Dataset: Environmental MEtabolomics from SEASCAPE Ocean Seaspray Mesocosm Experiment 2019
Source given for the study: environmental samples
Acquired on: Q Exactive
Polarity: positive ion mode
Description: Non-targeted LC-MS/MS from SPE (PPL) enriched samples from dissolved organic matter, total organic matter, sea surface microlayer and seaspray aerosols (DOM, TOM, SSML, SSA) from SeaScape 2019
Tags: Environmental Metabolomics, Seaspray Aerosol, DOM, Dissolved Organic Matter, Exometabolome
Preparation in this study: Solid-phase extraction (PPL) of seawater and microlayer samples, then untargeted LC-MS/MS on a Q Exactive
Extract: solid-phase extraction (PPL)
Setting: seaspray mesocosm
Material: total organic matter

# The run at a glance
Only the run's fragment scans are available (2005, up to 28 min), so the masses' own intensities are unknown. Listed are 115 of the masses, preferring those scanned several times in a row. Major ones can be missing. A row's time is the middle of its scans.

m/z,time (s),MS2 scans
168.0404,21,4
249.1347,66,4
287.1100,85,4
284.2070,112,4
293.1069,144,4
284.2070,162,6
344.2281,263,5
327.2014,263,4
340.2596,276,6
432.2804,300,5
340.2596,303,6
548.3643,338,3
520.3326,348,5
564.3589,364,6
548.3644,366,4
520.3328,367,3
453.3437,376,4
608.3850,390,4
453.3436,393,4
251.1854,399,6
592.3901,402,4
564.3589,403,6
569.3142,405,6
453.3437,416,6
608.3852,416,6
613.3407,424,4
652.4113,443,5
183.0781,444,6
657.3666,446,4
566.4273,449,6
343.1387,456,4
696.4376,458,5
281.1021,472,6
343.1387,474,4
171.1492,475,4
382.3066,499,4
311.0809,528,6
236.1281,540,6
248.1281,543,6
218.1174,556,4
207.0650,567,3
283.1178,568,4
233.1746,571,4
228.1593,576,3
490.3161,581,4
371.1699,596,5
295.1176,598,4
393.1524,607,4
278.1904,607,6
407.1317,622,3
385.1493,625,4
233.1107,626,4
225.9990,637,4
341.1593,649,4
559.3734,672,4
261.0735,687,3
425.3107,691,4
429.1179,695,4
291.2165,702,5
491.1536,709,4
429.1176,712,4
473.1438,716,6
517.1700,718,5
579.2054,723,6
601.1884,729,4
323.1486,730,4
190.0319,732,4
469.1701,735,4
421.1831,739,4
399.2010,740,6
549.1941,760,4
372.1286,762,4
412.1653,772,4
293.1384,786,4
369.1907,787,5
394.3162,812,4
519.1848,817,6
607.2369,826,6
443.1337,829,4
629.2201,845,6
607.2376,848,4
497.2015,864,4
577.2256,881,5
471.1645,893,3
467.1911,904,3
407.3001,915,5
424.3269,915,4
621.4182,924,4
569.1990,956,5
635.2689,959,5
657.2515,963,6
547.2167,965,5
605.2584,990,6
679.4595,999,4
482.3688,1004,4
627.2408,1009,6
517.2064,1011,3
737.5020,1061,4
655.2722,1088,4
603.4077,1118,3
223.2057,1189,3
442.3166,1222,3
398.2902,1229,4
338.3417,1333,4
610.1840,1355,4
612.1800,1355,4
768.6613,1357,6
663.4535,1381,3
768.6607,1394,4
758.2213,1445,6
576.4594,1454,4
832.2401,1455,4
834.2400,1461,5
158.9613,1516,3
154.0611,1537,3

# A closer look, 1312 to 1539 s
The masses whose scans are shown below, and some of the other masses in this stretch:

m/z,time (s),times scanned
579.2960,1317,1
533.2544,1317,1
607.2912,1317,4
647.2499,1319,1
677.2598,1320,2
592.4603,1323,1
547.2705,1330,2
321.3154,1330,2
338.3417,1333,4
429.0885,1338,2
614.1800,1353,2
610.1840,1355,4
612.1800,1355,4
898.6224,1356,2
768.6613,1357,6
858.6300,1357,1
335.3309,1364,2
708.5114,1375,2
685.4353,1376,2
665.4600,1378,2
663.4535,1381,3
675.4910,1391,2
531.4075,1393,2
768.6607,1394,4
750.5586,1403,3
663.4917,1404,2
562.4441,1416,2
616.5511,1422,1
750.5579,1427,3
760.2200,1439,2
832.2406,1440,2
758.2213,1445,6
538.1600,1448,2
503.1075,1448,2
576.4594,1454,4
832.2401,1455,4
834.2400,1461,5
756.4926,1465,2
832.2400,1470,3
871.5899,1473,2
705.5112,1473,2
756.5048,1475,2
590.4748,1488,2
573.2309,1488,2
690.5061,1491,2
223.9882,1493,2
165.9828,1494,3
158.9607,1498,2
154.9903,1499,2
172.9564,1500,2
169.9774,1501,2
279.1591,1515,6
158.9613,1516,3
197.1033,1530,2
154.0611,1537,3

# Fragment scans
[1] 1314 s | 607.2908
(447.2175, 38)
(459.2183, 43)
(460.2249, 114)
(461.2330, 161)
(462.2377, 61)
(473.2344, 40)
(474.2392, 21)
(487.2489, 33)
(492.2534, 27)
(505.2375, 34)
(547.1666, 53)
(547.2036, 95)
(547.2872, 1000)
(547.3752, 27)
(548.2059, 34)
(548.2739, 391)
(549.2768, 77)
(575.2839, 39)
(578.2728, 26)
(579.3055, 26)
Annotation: Ion C36H39N4O5+, likely [M+H]+ of C36H38N4O5; structure open.

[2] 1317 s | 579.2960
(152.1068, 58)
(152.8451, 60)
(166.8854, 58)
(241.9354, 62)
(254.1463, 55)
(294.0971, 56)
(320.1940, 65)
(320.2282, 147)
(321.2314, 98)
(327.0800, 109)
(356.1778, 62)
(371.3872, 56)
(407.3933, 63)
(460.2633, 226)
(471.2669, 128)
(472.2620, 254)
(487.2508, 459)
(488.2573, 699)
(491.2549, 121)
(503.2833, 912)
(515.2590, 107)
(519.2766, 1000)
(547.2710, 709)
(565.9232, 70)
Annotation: Precursor loses CH4O to 547.2710. By mass alone: 152.1068 C9H14NO+. Formula: undetermined. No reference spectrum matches.

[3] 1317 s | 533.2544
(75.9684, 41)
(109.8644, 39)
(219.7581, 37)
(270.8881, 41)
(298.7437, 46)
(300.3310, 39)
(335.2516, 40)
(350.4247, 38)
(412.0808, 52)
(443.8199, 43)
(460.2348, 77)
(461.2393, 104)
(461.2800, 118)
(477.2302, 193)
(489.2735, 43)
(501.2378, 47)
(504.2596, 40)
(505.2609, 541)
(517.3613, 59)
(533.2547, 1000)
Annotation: Ion C33H33N4O3+, likely [M+H]+ of C33H32N4O3; structure open. Likely class: Tetrapyrroles and derivatives. A better scan would help confirm this.
Assigned peaks: 477.2302 C32H31NO3+•; 505.2609 C32H33N4O2+ loss of CO; 533.2547 C33H33N4O3+ precursor

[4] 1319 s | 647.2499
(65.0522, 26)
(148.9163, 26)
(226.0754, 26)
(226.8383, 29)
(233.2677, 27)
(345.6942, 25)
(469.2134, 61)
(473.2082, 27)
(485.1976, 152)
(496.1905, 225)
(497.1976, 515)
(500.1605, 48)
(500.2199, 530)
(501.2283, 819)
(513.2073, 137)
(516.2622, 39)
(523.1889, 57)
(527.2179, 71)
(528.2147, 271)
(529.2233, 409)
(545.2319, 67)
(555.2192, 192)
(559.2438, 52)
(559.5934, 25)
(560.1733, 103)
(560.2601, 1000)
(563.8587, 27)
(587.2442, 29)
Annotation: Precursor loses C6H10O5 to 485.1976. Formula candidates: C32H38F3N4O5S+ 0.12. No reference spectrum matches.

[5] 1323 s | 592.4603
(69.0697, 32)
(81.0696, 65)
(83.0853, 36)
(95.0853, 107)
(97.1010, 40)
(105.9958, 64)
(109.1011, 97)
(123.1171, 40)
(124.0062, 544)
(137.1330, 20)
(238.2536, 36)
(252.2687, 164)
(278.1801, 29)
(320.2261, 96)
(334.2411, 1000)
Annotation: [M+H]+ of C32H65NO6S; a weak lead is CC(C)CCCCCCCCCCCC(O)C(CS(=O)(=O)O)NC(=O)C(O)CCCCCCCCCCC(C)C or something close to it.
Structure candidates for C32H65NO6S [M+H]+, most likely first: CC(C)CCCCCCCCCCCC(O)C(CS(=O)(=O)O)NC(=O)C(O)CCCCCCCCCCC(C)C 0.35; CCCCCCCCCCCCCCC(O)C(CS(=O)(=O)O)NC(=O)C(O)CCCCCCCCCCCCC 0.12; something else 0.53
Assigned peaks: 81.0696 C6H9+; 95.0853 C7H11+; 105.9958 C2H4NO2S+; 109.1011 C8H13+; 124.0062 C2H6NO3S+; 252.2687 C17H34N+; 320.2261 C16H34NO3S+; 334.2411 C17H36NO3S+

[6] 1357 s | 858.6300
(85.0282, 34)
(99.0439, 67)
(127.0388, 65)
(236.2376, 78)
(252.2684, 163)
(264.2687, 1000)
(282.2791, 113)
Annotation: Likely the lipid Hex2Cer 35:1;O2 (C47H89NO13, [M+H-H2O]+).
Assigned peaks: 99.0439 C5H7O2+; 127.0388 C6H7O3+; 236.2376 C16H30N+; 252.2684 C17H34N+; 264.2687 C18H34N+; 282.2791 C18H36NO+

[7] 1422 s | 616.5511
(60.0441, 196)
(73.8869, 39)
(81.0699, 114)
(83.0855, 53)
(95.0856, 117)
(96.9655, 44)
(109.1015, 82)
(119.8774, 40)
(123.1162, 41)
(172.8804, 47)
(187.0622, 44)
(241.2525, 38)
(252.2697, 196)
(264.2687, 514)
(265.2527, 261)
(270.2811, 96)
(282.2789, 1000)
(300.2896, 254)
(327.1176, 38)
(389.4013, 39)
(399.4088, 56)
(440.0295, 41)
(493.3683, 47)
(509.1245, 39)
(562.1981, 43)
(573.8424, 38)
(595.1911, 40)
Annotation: Tentatively the lipid Cer 36:0;O5 (C36H73NO6, [M+H]+).
Assigned peaks: 60.0441 C2H6NO+; 81.0699 C6H9+; 83.0855 C6H11+; 95.0856 C7H11+; 109.1015 C8H13+; 123.1162 C9H15+; 264.2687 C18H34N+; 265.2527 C18H33O+; 282.2789 C18H36NO+; 300.2896 C18H38NO2+

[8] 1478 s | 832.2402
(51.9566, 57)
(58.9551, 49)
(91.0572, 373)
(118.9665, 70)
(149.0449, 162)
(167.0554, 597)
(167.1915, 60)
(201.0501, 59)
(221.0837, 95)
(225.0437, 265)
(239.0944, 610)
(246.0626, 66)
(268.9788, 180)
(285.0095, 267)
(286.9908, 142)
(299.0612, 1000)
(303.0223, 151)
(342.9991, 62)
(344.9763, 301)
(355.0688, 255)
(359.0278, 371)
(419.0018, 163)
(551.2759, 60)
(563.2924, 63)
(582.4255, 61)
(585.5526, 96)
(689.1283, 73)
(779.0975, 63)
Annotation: Reads as siloxane background ion.

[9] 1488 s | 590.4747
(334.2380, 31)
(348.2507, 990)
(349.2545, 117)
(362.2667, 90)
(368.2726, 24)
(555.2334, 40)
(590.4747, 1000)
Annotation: [M+Na]+ of C34H65NO5; a weak lead is CC(C)CCCCCCCCCCCC(=O)OC(CCCCCCCCCCCC(C)C)CC(=O)NCC(=O)O or something close to it. Likely class: Carboxylic acids and derivatives. Another ion of the same compound would help confirm this.
Assigned peaks: 348.2507 C19H35NNaO3+; 362.2667 C20H37NNaO3+; 590.4747 C34H65NNaO5+ precursor

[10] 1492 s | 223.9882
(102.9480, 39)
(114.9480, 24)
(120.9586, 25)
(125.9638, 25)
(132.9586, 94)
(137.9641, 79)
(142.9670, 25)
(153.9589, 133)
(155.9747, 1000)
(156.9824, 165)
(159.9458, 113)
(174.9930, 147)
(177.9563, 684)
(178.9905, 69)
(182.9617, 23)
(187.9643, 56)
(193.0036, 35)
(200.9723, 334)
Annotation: Reads as inorganic or metal-containing ion.

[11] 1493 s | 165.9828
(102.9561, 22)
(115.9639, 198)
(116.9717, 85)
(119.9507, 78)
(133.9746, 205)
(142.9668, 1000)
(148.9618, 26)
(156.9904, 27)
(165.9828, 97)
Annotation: Reads as inorganic or metal-containing ion.

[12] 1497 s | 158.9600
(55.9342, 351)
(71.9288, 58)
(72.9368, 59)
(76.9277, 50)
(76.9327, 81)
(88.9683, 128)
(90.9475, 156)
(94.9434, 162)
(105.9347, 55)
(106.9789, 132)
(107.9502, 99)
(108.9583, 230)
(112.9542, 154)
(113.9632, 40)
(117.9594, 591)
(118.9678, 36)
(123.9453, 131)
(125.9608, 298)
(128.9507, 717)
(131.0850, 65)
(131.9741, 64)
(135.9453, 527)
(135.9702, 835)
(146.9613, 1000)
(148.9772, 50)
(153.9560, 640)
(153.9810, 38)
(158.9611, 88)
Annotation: Reads as inorganic or metal-containing ion.

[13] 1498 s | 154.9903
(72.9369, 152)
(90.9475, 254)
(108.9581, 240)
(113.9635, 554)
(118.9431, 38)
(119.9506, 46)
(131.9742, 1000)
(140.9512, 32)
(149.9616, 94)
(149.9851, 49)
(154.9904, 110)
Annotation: Reads as inorganic or metal-containing ion.

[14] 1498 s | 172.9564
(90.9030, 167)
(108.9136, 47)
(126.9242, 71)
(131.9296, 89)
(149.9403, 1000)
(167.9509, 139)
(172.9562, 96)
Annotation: Reads as inorganic or metal-containing ion.

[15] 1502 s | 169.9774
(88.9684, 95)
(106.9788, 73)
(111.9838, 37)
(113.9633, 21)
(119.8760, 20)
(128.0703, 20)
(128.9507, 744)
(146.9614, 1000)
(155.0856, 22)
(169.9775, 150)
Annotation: Reads as inorganic or metal-containing ion.

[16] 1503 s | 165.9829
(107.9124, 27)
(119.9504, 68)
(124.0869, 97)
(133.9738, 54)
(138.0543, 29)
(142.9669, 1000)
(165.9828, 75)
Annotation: Reads as inorganic or metal-containing ion.

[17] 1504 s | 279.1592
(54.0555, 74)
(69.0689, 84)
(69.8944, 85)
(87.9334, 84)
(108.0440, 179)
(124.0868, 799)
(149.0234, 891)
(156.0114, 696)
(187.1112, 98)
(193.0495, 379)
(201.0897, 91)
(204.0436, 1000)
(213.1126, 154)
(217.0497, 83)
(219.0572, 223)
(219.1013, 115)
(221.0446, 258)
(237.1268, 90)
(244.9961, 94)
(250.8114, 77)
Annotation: Tentative composition C16H23O4+.

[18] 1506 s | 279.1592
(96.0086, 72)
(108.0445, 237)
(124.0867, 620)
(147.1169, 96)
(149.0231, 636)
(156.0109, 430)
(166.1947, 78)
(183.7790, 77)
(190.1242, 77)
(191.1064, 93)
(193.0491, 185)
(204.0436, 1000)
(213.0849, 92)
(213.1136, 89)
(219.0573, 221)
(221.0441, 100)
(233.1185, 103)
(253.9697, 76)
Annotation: Tentative composition C16H23O4+.

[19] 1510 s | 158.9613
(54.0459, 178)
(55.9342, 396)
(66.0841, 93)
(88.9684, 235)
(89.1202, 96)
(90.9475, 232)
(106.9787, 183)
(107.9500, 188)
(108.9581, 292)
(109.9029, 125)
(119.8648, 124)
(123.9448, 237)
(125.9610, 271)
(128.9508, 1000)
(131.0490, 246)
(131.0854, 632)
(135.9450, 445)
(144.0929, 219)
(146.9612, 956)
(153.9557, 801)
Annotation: Reads as salt cluster ion.

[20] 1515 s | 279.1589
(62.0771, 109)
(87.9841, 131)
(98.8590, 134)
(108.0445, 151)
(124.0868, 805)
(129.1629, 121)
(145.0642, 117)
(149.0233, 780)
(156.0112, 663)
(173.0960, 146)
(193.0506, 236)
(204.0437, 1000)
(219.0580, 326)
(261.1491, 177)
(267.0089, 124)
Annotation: Tentative composition C16H23O4+.

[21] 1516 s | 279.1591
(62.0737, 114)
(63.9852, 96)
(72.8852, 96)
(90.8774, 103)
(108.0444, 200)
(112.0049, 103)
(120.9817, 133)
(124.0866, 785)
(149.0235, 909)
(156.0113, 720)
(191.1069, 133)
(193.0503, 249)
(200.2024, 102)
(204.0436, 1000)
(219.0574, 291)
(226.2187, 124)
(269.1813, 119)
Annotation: Tentative composition C16H23O4+.

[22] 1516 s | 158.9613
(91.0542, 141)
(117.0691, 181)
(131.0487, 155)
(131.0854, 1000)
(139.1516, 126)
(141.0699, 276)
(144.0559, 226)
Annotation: Reads as salt cluster ion. A better scan would help confirm this.

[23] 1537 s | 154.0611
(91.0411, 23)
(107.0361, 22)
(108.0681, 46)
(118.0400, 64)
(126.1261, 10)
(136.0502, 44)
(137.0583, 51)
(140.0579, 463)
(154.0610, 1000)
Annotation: Ion formula C6H8N3O2+; adduct and structure open.

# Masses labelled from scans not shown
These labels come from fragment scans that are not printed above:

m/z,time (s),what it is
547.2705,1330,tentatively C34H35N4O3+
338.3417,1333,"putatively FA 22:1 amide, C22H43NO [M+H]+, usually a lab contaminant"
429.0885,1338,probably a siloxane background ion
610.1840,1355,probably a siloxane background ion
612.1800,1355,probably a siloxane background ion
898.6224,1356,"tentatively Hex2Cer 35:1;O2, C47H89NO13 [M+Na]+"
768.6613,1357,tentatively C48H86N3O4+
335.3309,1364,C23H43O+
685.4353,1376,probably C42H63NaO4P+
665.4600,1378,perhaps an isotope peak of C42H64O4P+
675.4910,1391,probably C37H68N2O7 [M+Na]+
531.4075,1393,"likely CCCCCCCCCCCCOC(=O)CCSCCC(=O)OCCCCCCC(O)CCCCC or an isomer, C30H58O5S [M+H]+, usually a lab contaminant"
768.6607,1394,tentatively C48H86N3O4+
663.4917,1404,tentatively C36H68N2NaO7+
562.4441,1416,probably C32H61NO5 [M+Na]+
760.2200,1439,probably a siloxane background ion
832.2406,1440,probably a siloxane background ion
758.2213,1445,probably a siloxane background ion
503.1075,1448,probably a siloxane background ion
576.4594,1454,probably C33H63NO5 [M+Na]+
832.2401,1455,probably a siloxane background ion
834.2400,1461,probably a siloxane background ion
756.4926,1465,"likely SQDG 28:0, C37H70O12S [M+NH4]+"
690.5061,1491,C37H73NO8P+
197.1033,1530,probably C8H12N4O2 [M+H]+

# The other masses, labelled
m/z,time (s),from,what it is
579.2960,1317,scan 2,no label
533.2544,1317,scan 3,probably C33H32N4O3 [M+H]+
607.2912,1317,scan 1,probably C36H38N4O5 [M+H]+
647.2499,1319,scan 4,no label
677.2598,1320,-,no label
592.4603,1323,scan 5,"tentatively CC(C)CCCCCCCCCCCC(O)C(CS(=O)(=O)O)NC(=O)C(O)CCCCCCCCCCC(C)C or an isomer, C32H65NO6S [M+H]+"
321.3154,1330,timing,"probably [M+H-NH3]+ of the molecule that gives 338.3417 (putatively FA 22:1 amide), usually a lab contaminant"
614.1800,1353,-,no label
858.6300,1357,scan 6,"likely Hex2Cer 35:1;O2, C47H89NO13 [M+H-H2O]+"
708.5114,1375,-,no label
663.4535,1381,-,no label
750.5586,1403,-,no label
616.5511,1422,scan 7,"tentatively Cer 36:0;O5, C36H73NO6 [M+H]+"
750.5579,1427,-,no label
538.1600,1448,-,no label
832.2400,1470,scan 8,probably a siloxane background ion
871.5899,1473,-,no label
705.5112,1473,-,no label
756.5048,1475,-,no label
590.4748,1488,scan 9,"tentatively CC(C)CCCCCCCCCCCC(=O)OC(CCCCCCCCCCCC(C)C)CC(=O)NCC(=O)O or an isomer, C34H65NO5 [M+Na]+"
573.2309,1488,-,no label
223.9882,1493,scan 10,probably an inorganic or metal-containing ion
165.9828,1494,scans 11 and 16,probably an inorganic or metal-containing ion
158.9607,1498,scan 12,probably an inorganic or metal-containing ion
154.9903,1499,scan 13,probably an inorganic or metal-containing ion
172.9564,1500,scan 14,probably an inorganic or metal-containing ion
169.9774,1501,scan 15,probably an inorganic or metal-containing ion
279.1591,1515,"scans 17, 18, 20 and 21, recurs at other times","tentatively C16H23O4+ (perhaps background, or a peak's tail)"
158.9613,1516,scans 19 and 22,probably a salt cluster ion
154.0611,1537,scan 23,probably C6H8N3O2+

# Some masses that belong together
- At 1333 s, 2 masses probably come from one molecule, putatively FA 22:1 amide (C22H43NO), usually a lab contaminant: 338.3417 [M+H]+ and 321.3154 [M+H-NH3]+.